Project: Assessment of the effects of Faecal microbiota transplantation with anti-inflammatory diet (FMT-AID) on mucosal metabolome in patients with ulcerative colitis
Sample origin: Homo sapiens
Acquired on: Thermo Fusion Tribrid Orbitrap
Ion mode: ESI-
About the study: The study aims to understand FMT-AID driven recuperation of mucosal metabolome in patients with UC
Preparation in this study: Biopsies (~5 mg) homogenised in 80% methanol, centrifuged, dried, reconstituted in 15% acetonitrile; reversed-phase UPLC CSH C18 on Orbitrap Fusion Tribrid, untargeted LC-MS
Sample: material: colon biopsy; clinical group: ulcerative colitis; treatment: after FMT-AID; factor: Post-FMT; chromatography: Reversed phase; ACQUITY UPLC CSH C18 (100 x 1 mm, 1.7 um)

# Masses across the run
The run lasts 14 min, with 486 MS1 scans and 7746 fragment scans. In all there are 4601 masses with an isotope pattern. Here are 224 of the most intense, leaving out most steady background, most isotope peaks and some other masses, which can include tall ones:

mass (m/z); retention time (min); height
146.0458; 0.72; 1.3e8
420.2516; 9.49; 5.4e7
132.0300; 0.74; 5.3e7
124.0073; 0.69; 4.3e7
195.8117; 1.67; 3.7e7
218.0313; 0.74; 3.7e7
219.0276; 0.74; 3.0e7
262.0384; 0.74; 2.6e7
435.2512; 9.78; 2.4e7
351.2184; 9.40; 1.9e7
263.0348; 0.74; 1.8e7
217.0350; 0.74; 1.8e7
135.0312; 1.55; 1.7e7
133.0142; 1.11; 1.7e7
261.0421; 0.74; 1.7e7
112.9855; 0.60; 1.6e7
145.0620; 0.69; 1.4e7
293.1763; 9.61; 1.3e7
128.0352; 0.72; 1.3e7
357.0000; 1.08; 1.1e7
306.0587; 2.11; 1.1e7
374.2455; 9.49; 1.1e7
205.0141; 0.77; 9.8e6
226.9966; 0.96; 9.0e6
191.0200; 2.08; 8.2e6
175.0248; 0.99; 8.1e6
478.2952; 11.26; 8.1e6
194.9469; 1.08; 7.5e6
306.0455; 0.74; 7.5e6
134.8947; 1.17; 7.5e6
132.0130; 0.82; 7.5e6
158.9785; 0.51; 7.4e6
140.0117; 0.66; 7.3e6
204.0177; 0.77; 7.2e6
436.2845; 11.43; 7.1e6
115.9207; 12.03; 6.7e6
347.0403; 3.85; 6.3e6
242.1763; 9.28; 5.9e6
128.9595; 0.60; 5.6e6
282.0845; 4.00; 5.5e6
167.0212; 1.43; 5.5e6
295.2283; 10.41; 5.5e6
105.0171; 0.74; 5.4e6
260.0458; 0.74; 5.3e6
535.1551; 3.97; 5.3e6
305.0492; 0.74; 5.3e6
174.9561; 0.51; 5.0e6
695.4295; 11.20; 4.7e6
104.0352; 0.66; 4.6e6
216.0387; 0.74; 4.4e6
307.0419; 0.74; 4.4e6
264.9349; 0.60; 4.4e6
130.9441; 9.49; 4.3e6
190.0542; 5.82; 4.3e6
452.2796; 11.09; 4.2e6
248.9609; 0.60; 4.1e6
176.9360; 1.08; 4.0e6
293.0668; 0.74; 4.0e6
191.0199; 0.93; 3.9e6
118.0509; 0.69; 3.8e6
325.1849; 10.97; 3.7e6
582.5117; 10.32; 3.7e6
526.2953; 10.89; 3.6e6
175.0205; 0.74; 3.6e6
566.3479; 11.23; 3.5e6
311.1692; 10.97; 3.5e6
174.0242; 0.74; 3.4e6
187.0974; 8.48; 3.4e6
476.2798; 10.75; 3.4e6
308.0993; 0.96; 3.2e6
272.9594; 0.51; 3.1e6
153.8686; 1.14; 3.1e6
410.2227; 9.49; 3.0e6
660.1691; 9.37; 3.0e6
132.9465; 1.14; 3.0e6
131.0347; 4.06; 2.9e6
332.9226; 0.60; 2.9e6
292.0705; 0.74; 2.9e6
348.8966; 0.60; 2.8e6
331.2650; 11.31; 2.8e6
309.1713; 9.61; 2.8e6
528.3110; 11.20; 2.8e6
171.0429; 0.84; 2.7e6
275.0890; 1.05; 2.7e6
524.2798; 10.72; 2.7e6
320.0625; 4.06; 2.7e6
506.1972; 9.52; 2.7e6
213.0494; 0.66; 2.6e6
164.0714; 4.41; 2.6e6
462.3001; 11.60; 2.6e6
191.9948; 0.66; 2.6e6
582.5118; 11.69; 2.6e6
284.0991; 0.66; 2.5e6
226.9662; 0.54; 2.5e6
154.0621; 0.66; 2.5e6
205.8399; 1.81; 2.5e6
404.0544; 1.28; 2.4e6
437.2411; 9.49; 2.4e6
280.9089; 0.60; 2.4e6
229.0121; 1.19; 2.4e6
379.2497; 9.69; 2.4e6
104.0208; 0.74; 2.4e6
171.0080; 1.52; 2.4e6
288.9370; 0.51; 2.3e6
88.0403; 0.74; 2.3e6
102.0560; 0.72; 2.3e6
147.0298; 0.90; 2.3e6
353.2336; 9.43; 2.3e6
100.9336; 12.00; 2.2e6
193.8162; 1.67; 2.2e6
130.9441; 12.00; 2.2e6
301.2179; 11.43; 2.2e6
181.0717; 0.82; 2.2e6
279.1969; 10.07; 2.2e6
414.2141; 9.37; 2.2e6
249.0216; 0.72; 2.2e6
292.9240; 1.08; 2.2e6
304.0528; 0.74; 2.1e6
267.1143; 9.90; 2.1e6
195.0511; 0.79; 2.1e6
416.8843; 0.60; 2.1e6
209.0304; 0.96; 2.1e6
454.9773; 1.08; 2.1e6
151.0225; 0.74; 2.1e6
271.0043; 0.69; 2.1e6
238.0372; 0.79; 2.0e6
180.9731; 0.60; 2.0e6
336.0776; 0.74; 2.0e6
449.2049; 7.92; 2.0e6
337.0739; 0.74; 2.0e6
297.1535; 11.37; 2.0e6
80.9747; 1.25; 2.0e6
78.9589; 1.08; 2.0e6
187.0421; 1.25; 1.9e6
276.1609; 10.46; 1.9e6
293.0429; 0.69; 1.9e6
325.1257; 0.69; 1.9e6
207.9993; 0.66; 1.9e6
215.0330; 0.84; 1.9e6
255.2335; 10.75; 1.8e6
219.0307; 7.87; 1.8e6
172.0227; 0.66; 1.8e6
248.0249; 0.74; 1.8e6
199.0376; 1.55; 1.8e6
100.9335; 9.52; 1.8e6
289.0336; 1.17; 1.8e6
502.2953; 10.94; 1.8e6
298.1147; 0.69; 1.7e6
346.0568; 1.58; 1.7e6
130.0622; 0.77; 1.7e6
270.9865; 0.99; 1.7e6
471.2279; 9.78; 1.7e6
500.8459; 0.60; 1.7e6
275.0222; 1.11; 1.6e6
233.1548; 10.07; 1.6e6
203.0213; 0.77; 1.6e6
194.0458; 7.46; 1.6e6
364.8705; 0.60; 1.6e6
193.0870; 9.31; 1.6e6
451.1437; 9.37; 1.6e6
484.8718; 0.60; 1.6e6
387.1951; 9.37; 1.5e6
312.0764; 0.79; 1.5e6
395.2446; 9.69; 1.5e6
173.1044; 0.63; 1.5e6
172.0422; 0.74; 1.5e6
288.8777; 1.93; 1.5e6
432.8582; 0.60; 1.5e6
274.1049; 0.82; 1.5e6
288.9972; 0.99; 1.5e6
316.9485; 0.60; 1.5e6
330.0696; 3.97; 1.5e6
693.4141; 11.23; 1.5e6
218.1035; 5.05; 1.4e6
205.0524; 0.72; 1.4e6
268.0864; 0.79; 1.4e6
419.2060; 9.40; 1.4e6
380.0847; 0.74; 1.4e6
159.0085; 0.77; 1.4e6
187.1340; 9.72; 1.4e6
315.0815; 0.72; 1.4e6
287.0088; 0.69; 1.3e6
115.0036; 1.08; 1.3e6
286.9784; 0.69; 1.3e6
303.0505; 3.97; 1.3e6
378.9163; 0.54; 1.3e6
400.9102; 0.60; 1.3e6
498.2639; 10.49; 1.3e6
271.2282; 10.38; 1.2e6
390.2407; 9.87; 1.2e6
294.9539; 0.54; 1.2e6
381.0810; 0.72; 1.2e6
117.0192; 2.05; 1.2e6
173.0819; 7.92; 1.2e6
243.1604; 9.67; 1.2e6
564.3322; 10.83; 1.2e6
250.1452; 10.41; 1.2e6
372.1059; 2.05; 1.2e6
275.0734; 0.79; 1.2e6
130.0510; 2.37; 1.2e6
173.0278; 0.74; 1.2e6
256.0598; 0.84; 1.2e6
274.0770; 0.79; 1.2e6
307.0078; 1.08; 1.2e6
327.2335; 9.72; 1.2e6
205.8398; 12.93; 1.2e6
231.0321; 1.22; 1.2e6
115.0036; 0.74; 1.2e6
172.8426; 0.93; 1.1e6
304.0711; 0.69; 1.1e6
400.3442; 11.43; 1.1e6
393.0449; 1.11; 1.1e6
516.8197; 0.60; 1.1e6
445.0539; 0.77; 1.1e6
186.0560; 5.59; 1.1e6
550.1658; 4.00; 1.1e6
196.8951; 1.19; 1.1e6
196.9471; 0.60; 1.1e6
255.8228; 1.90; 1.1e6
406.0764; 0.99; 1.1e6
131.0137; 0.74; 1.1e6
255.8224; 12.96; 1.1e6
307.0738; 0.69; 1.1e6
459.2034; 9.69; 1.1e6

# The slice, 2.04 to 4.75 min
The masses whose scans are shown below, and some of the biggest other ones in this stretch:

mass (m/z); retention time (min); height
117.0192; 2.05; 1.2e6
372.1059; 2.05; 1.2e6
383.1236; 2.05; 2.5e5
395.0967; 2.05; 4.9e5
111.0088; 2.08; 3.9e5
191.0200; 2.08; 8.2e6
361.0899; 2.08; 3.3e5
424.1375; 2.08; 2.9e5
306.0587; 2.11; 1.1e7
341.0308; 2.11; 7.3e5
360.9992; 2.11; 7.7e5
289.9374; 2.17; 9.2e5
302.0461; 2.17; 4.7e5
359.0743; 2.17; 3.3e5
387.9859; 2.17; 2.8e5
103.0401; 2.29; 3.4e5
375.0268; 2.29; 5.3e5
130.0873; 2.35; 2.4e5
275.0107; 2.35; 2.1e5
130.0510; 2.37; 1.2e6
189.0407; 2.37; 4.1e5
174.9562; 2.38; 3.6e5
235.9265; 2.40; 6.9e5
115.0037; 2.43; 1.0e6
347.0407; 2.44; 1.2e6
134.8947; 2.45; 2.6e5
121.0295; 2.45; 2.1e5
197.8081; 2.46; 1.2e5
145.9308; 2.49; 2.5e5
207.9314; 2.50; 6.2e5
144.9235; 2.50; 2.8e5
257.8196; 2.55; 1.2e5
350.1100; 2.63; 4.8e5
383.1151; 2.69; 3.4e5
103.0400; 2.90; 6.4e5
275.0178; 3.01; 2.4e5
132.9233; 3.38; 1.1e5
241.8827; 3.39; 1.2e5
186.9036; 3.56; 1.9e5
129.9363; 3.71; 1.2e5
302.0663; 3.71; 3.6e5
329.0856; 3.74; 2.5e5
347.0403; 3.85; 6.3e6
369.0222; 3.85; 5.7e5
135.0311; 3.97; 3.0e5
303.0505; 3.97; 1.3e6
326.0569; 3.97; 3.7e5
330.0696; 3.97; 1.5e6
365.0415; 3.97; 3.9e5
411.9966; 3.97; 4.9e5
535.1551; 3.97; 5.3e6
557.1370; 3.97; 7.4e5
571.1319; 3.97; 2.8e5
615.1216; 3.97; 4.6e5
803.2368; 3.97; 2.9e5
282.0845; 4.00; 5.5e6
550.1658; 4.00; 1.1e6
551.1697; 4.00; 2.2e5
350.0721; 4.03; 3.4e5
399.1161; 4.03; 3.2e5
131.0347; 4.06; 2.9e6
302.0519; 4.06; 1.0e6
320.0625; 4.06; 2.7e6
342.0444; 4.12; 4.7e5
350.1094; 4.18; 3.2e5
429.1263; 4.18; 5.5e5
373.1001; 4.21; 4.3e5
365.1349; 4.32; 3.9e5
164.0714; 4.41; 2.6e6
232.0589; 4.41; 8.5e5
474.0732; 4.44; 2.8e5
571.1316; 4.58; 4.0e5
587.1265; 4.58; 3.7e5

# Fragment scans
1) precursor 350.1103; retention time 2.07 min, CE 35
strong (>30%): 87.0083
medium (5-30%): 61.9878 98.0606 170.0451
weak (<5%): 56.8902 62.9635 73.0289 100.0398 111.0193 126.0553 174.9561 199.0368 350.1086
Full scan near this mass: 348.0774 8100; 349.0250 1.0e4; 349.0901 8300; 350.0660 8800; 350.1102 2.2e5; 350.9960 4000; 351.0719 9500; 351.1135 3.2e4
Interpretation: C13H20NO10-; most likely C13H21NO10 as [M-H]-. No structure assigned. (p = 0.95). Likely class: Organooxygen compounds.
Fragment ions:
350.1086 = C13H20NO10- precursor
170.0451 = C7H8NO4-
98.0606 = C5H8NO-
87.0083 = C3H3O3-
Candidates for C13H21NO10 [M-H]-, with the chance of each:
N-Acetyl-9-O-acetylneuraminic acid, CC(=O)NC1C(O)CC(O)(C(=O)O)OC1C(O)C(O)COC(C)=O: 47%
7-O-Acetyl-N-acetylneuraminic acid, CC(=O)NC1C(O)CC(O)(C(=O)O)OC1C(OC(C)=O)C(O)CO: 10%
CC(=O)NC(C(O)CC(=O)C(=O)O)C(O)C(O)C(O)COC(C)=O: 5%
CC(=O)NC1C(O)CC(O)(C(=O)O)OC1C(O)C(CO)OC(C)=O: 4%
CC(=O)NC1C(OC(C)=O)CC(O)(C(=O)O)OC1C(O)C(O)CO: 3%
none of these: 31%

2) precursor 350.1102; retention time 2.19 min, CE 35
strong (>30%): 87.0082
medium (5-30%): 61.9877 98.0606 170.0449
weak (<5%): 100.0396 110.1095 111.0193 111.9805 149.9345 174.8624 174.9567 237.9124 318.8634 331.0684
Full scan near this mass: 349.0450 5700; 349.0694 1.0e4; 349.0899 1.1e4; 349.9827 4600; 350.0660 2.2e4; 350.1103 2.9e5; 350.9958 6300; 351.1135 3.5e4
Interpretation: C13H20NO10-; most likely C13H21NO10 as [M-H]-. No structure assigned. (p = 0.94). Likely class: Organooxygen compounds.
Fragment ions:
170.0449 = C7H8NO4-
100.0396 = C4H6NO2-
98.0606 = C5H8NO-
87.0082 = C3H3O3-
Candidates for C13H21NO10 [M-H]-, with the chance of each:
N-Acetyl-9-O-acetylneuraminic acid, CC(=O)NC1C(O)CC(O)(C(=O)O)OC1C(O)C(O)COC(C)=O: 47%
7-O-Acetyl-N-acetylneuraminic acid, CC(=O)NC1C(O)CC(O)(C(=O)O)OC1C(OC(C)=O)C(O)CO: 10%
CC(=O)NC(C(O)CC(=O)C(=O)O)C(O)C(O)C(O)COC(C)=O: 5%
CC(=O)NC1C(O)CC(O)(C(=O)O)OC1C(O)C(CO)OC(C)=O: 4%
CC(=O)NC1C(OC(C)=O)CC(O)(C(=O)O)OC1C(O)C(O)CO: 3%
none of these: 31%

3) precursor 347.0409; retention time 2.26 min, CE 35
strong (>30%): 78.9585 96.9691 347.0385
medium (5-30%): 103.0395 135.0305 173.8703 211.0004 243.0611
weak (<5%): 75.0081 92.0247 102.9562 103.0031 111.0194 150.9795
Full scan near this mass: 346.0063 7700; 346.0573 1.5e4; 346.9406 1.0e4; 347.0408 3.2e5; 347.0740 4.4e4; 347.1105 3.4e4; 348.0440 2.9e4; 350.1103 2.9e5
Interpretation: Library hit: Inosine-5'-monophosphate; C10H13N4O8P; [M-H]-; O=c1[nH]cnc2c1ncn2C1OC(COP(=O)(O)O)C(O)C1O. Regioisomers cannot be ruled out by MS2. (Purine nucleotides).
Fragment ions:
347.0385 = C10H12N4O8P- precursor
211.0004 = C5H8O7P-
150.9795 = C3H4O5P-
135.0305 = C5H3N4O-
96.9691 = H2O4P- dihydrogen phosphate
92.0247 = C4H2N3-
78.9585 = O3P- metaphosphate

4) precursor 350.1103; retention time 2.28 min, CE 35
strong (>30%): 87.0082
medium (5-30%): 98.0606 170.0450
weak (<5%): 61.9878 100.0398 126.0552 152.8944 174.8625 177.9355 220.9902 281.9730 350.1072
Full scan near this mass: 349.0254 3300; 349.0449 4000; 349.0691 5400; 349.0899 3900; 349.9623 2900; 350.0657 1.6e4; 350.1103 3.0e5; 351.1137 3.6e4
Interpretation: C13H20NO10-; most likely C13H21NO10 as [M-H]-. No structure assigned. (p = 0.95). Likely class: Organooxygen compounds.
Fragment ions:
350.1072 = C13H20NO10- precursor
170.0450 = C7H8NO4-
98.0606 = C5H8NO-
87.0082 = C3H3O3-
Candidates for C13H21NO10 [M-H]-, with the chance of each:
N-Acetyl-9-O-acetylneuraminic acid, CC(=O)NC1C(O)CC(O)(C(=O)O)OC1C(O)C(O)COC(C)=O: 47%
7-O-Acetyl-N-acetylneuraminic acid, CC(=O)NC1C(O)CC(O)(C(=O)O)OC1C(OC(C)=O)C(O)CO: 10%
CC(=O)NC(C(O)CC(=O)C(=O)O)C(O)C(O)C(O)COC(C)=O: 5%
CC(=O)NC1C(O)CC(O)(C(=O)O)OC1C(O)C(CO)OC(C)=O: 4%
CC(=O)NC1C(OC(C)=O)CC(O)(C(=O)O)OC1C(O)C(O)CO: 3%
none of these: 31%

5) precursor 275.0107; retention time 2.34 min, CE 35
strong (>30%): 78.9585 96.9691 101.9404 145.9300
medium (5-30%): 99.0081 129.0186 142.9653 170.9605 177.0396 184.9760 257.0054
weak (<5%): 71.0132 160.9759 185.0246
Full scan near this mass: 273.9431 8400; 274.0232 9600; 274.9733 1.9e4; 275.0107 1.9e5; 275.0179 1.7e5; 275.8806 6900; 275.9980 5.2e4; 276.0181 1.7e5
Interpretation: Likely inorganic or metal-containing ion. (p = 0.80) The spectrum may be mixed.

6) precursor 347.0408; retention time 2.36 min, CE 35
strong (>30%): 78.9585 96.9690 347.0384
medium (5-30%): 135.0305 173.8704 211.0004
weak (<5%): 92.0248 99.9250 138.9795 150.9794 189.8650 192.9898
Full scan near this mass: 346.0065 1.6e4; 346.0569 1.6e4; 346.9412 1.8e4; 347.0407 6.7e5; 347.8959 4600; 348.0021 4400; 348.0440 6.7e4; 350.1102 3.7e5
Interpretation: C10H13N4O8P, seen as [M-H]-. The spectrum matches Inosine-5'-monophosphate, O=c1[nH]cnc2c1ncn2C1OC(COP(=O)(O)O)C(O)C1O (MSI level 2). No standard was run, so an isomer is possible. Compound class: Nucleosides, nucleotides, and analogues / Purine nucleotides.
Fragment ions:
347.0384 = C10H12N4O8P- precursor
211.0004 = C5H8O7P-
192.9898 = C5H6O6P-
150.9794 = C3H4O5P-
138.9795 = C2H4O5P-
135.0305 = C5H3N4O-
96.9690 = H2O4P- dihydrogen phosphate
92.0248 = C4H2N3-
78.9585 = O3P- metaphosphate

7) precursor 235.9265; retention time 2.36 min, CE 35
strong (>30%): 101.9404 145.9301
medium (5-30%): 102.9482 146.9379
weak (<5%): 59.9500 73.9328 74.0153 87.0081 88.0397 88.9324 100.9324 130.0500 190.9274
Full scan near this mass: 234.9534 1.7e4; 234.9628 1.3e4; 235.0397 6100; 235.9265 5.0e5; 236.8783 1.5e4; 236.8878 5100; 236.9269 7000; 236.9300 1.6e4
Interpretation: Likely inorganic or metal-containing ion. (p = 0.80)

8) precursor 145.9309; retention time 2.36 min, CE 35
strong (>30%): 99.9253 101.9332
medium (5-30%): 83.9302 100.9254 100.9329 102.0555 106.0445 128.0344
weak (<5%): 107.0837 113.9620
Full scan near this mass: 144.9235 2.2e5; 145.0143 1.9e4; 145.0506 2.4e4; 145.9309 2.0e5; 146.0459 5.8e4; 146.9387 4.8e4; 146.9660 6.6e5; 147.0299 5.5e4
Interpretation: Likely inorganic or metal-containing ion. (p = 0.80)

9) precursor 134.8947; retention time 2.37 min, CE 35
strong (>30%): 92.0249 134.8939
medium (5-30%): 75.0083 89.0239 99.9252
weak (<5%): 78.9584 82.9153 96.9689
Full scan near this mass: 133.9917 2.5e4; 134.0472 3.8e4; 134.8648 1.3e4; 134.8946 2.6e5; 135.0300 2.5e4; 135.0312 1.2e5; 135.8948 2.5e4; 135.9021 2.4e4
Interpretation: Formula: undetermined. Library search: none.

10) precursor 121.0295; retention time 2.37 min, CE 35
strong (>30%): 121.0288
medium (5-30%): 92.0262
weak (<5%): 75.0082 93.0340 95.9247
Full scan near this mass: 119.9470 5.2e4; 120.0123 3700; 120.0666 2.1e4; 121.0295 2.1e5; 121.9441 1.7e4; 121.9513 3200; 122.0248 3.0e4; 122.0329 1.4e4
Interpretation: [M-H]- of C7H6O2; a weak lead is 4-hydroxybenzaldehyde, O=Cc1ccc(O)cc1 or something close to it. (p = 0.64). Likely class: Organooxygen compounds.
Fragment ions:
121.0288 = C7H5O2- precursor
93.0340 = C6H5O- (loss of CO)
92.0262 = C6H4O-•
Candidates for C7H6O2 [M-H]-, with the chance of each:
4-hydroxybenzaldehyde, O=Cc1ccc(O)cc1: 50%
3-Hydroxybenzaldehyde, O=Cc1cccc(O)c1: 18%
3-(hydroxymethylidene)cyclopenta-1,4-diene-1-carbaldehyde, O=CC1=CC(=CO)C=C1: 4%
none of these: 28%

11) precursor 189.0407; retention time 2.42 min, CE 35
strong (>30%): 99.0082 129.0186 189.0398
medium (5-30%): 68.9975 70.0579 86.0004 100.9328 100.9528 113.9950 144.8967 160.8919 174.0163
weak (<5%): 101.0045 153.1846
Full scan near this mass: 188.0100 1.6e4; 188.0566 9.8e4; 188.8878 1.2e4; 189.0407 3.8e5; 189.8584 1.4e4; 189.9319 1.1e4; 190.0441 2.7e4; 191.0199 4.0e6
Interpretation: Ion formula C7H9O6-; adduct and structure open. (p = 0.99).
Fragment ions:
189.0398 = C7H9O6- precursor
174.0163 = C6H6O6-•
129.0186 = C5H5O4- (loss of C2H4O2)
113.9950 = C4H2O4-•
99.0082 = C4H3O3- (loss of C3H6O3)
68.9975 = C3HO2-

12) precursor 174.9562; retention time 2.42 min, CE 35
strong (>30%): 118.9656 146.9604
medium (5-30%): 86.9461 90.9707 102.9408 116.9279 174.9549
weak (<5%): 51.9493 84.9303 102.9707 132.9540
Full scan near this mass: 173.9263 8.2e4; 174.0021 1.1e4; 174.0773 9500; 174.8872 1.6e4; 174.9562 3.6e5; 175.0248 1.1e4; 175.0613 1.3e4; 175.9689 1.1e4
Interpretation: Likely calcium adduct ion: CaC3H3O6-. (p = 0.89)

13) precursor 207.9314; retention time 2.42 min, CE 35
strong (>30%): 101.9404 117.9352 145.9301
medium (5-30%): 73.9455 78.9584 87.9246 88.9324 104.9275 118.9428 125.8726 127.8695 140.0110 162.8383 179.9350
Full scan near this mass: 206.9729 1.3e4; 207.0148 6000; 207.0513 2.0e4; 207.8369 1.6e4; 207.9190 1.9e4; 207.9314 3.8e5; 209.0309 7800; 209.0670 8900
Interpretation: Likely inorganic or metal-containing ion. (p = 0.80)

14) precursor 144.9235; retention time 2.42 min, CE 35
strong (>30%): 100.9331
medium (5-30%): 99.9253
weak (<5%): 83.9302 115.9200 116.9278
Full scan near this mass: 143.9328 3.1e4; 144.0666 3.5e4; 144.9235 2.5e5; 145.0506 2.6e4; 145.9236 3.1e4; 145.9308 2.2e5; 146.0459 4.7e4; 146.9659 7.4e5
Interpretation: Likely inorganic or metal-containing ion. (p = 0.80)

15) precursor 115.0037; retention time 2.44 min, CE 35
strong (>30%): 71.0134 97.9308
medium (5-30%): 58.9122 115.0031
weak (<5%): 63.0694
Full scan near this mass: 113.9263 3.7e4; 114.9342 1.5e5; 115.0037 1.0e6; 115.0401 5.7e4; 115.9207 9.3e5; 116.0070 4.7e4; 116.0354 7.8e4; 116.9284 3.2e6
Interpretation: Ion formula C4H3O4-; adduct and structure open. May be an in-source fragment.

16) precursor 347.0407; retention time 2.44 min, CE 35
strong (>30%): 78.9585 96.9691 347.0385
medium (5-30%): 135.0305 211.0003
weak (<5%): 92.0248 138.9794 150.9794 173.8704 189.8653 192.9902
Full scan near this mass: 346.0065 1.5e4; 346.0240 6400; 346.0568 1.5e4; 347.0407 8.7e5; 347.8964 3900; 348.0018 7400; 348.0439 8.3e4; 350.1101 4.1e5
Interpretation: Putatively Inosine-5'-monophosphate (C10H13N4O8P, [M-H]-): O1C(COP(=O)(O)O)C(O)C(O)C1n1cnc2c(=O)[nH]cnc21 Regioisomers cannot be ruled out by MS2. Class: Purine nucleotides.
Fragment ions:
347.0385 = C10H12N4O8P- precursor
211.0003 = C5H8O7P-
150.9794 = C3H4O5P-
138.9794 = C2H4O5P-
135.0305 = C5H3N4O-
96.9691 = H2O4P- dihydrogen phosphate
92.0248 = C4H2N3-
78.9585 = O3P- metaphosphate

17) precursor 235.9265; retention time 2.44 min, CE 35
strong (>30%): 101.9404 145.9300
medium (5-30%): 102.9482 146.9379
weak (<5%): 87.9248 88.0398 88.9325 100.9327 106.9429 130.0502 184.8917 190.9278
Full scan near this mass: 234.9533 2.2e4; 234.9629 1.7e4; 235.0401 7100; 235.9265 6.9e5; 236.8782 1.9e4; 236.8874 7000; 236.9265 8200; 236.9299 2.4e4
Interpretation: Likely inorganic or metal-containing ion. (p = 0.80)

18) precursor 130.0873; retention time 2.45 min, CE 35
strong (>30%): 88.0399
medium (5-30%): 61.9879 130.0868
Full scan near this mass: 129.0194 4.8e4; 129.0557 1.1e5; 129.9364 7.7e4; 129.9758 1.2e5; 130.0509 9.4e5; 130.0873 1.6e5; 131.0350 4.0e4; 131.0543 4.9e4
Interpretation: C6H12NO2-; most likely C6H13NO2 as [M-H]-. No structure assigned. This scan alone may not settle the call. (p = 0.83) The spectrum may be mixed.
Fragment ions:
130.0868 = C6H12NO2- precursor
88.0399 = C3H6NO2- (loss of C3H6)

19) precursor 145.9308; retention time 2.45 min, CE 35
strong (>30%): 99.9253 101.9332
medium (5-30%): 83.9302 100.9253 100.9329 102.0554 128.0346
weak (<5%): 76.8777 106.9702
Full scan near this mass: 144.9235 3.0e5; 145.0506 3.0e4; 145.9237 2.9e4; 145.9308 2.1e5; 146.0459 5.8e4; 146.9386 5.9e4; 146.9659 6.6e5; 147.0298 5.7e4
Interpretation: Likely inorganic or metal-containing ion. (p = 0.80)

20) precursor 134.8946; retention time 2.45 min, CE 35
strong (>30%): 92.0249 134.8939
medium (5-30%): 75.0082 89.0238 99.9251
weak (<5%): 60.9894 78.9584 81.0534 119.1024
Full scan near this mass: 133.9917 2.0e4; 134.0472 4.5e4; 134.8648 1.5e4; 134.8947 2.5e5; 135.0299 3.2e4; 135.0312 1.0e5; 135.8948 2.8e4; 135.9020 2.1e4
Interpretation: Formula: undetermined. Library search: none.

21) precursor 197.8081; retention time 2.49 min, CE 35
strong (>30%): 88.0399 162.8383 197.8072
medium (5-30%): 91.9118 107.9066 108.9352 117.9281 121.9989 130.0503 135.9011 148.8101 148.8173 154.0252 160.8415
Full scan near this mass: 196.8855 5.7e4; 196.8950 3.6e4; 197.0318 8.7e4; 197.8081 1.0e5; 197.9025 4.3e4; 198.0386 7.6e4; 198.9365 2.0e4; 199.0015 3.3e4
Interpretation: Likely inorganic or metal-containing ion. (p = 0.65) The spectrum may be mixed.

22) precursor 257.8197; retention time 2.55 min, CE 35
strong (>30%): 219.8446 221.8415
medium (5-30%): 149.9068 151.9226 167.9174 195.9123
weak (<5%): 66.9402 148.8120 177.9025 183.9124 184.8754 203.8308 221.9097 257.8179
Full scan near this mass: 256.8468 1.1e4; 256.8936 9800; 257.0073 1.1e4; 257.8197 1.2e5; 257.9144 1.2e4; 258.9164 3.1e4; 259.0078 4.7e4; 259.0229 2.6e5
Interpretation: Likely inorganic or metal-containing ion. (p = 0.80)

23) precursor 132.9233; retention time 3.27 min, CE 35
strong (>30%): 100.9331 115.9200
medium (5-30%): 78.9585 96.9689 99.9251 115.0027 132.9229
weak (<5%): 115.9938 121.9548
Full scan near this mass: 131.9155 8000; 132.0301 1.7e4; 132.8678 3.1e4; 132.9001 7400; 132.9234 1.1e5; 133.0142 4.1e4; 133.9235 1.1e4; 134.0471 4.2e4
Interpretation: Likely inorganic or metal-containing ion. (p = 0.80)

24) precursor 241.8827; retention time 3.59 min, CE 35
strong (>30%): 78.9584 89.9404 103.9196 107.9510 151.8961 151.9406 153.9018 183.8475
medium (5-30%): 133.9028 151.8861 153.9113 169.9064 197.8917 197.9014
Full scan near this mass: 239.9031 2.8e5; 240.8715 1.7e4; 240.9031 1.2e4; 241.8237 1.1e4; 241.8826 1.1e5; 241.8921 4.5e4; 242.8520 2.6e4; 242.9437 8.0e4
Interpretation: Likely inorganic or metal-containing ion. (p = 0.80)

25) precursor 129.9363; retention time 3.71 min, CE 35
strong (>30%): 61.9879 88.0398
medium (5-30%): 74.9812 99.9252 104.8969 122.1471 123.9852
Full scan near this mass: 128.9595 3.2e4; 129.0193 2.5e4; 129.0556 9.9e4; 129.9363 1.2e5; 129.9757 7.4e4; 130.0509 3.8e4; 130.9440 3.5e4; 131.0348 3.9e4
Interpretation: Formula: undetermined. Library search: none. The spectrum may be mixed.

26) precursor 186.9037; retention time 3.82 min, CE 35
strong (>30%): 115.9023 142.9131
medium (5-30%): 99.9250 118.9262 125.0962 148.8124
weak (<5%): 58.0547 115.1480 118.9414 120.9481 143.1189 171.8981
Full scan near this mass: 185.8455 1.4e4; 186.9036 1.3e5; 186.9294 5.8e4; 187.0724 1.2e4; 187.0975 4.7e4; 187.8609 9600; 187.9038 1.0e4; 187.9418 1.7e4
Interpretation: Likely inorganic or metal-containing ion. (p = 0.80) The spectrum may be mixed.

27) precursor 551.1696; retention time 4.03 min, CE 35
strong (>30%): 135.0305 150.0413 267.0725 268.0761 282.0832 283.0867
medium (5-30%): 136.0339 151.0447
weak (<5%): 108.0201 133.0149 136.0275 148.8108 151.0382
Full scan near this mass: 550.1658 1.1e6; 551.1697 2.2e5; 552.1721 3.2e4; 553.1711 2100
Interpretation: Formula: undetermined. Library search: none.

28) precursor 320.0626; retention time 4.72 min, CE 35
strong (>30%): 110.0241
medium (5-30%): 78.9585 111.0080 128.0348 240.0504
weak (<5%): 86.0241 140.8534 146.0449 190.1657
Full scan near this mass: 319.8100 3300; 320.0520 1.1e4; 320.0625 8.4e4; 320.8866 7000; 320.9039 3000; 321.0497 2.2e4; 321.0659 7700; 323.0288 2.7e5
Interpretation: C11H14NO10-; most likely C11H15NO10 as [M-H]-. No structure assigned. (p = 0.99). Likely class: Carboxylic acids and derivatives.
Fragment ions:
240.0504 = C10H10NO6- (loss of CH4O4)
128.0348 = C5H6NO3-
111.0080 = C5H3O3-
110.0241 = C5H4NO2-
86.0241 = C3H4NO2-
Candidates for C11H15NO10 [M-H]-, with the chance of each:
O=C(O)CCC(NC(=O)CC(O)(CC(=O)O)C(=O)O)C(=O)O: 47%
O=C(O)CCC(NC(=O)C(O)(CC(=O)O)CC(=O)O)C(=O)O: 30%
none of these: 23%

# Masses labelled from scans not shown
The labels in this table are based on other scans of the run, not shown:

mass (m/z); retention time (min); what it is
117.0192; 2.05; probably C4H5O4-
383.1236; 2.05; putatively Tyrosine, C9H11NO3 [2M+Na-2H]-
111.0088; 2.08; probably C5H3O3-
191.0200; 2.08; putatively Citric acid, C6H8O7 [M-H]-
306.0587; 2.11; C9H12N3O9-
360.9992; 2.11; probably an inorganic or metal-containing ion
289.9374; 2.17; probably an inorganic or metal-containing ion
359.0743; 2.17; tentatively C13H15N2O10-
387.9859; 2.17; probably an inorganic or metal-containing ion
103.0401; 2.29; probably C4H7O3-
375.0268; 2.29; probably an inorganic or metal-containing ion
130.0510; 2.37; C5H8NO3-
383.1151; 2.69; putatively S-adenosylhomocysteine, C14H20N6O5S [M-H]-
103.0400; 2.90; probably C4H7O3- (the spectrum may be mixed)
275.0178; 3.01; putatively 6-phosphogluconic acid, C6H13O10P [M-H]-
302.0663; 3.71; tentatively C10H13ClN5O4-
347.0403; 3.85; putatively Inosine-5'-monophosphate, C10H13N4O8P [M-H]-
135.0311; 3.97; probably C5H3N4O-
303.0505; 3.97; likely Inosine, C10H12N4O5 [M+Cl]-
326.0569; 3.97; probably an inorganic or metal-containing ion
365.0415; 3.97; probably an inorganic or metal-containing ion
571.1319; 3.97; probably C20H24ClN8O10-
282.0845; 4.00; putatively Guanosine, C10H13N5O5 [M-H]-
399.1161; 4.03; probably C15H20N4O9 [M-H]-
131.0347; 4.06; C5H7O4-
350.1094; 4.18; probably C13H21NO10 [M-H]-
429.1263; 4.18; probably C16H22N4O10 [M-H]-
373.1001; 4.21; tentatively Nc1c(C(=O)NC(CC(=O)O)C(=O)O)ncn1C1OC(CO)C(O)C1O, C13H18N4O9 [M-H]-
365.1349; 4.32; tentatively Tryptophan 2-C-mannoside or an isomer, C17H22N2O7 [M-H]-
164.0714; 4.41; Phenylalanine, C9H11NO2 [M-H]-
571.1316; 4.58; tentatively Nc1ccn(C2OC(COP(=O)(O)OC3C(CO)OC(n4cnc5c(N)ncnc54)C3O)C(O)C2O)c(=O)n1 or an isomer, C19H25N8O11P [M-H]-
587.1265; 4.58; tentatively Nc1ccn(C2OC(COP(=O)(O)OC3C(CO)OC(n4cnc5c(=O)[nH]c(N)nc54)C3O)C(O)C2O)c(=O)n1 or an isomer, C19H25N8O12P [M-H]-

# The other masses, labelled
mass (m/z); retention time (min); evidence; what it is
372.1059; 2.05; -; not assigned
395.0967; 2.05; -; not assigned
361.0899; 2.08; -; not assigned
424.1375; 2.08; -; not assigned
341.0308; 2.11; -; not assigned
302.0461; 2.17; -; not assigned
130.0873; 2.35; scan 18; probably C6H13NO2 [M-H]- (the spectrum may be mixed)
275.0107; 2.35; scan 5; probably an inorganic or metal-containing ion
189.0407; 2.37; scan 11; C7H9O6-
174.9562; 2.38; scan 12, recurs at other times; probably a calcium adduct ion (perhaps background, or a peak's tail)
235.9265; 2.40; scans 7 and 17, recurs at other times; probably an inorganic or metal-containing ion (perhaps background, or a peak's tail)
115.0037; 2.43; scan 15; probably C4H3O4-
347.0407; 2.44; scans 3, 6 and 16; putatively Inosine-5'-monophosphate, C10H13N4O8P [M-H]-
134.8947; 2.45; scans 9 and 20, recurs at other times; not assigned (perhaps background, or a peak's tail)
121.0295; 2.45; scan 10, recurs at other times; tentatively 4-hydroxybenzaldehyde or an isomer, C7H6O2 [M-H]- (perhaps background, or a peak's tail)
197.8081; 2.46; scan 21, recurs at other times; probably an inorganic or metal-containing ion (perhaps background, or a peak's tail)
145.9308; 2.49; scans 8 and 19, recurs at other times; probably an inorganic or metal-containing ion (perhaps background, or a peak's tail)
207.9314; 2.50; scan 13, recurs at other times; probably an inorganic or metal-containing ion (perhaps background, or a peak's tail)
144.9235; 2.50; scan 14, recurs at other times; probably an inorganic or metal-containing ion (perhaps background, or a peak's tail)
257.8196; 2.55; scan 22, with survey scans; probably an isotope peak of 255.8226
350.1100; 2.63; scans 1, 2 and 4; probably C13H21NO10 [M-H]-
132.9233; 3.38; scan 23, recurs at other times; probably an inorganic or metal-containing ion (perhaps background, or a peak's tail)
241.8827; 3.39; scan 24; probably an inorganic or metal-containing ion
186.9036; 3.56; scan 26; probably an inorganic or metal-containing ion
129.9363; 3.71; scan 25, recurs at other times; not assigned (perhaps background, or a peak's tail)
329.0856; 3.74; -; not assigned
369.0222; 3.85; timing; probably [M+Na-2H]- of the molecule that gives 347.0403 (putatively Inosine-5'-monophosphate)
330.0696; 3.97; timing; probably [M+NO3]- of the molecule that gives 303.0505 (likely Inosine)
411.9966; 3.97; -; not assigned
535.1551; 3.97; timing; probably [2M-H]- of the molecule that gives 303.0505 (likely Inosine)
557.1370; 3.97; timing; probably [2M+Na-2H]- of the molecule that gives 303.0505 (likely Inosine)
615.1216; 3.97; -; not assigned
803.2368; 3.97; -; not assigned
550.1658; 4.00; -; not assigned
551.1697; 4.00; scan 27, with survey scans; probably an isotope peak of 550.1658
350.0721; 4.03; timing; probably [M-H+HCOONa]- of the molecule that gives 282.0845 (putatively Guanosine)
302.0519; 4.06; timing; probably [M-H-H2O]- of the molecule that gives 320.0625 (C11H15NO10)
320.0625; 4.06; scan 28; probably C11H15NO10 [M-H]-
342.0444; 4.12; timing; probably [M+Na-2H]- of the molecule that gives 320.0625 (C11H15NO10)
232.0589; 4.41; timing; probably [M-H+HCOONa]- of the molecule that gives 164.0714 (Phenylalanine)
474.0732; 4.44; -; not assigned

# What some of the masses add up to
- At 3.85 min, 2 masses probably come from one molecule, putatively Inosine-5'-monophosphate (C10H13N4O8P): 347.0403 [M-H]- and 369.0222 [M+Na-2H]-.
- At 3.97 min, 4 masses probably come from one molecule, likely Inosine (C10H12N4O5): 303.0505 [M+Cl]-, 330.0696 [M+NO3]-, 535.1551 [2M-H]- and 557.1370 [2M+Na-2H]-.
- At 4.00 min, 2 masses probably come from one molecule, putatively Guanosine (C10H13N5O5): 282.0845 [M-H]- and 350.0721 [M-H+HCOONa]-.
- At 4.06 min, 3 masses probably come from one molecule, C11H15NO10: 320.0625 [M-H]-, 342.0444 [M+Na-2H]- and 302.0519 [M-H-H2O]-.
- At 4.41 min, 2 masses probably come from one molecule, Phenylalanine (C9H11NO2): 164.0714 [M-H]- and 232.0589 [M-H+HCOONa]-.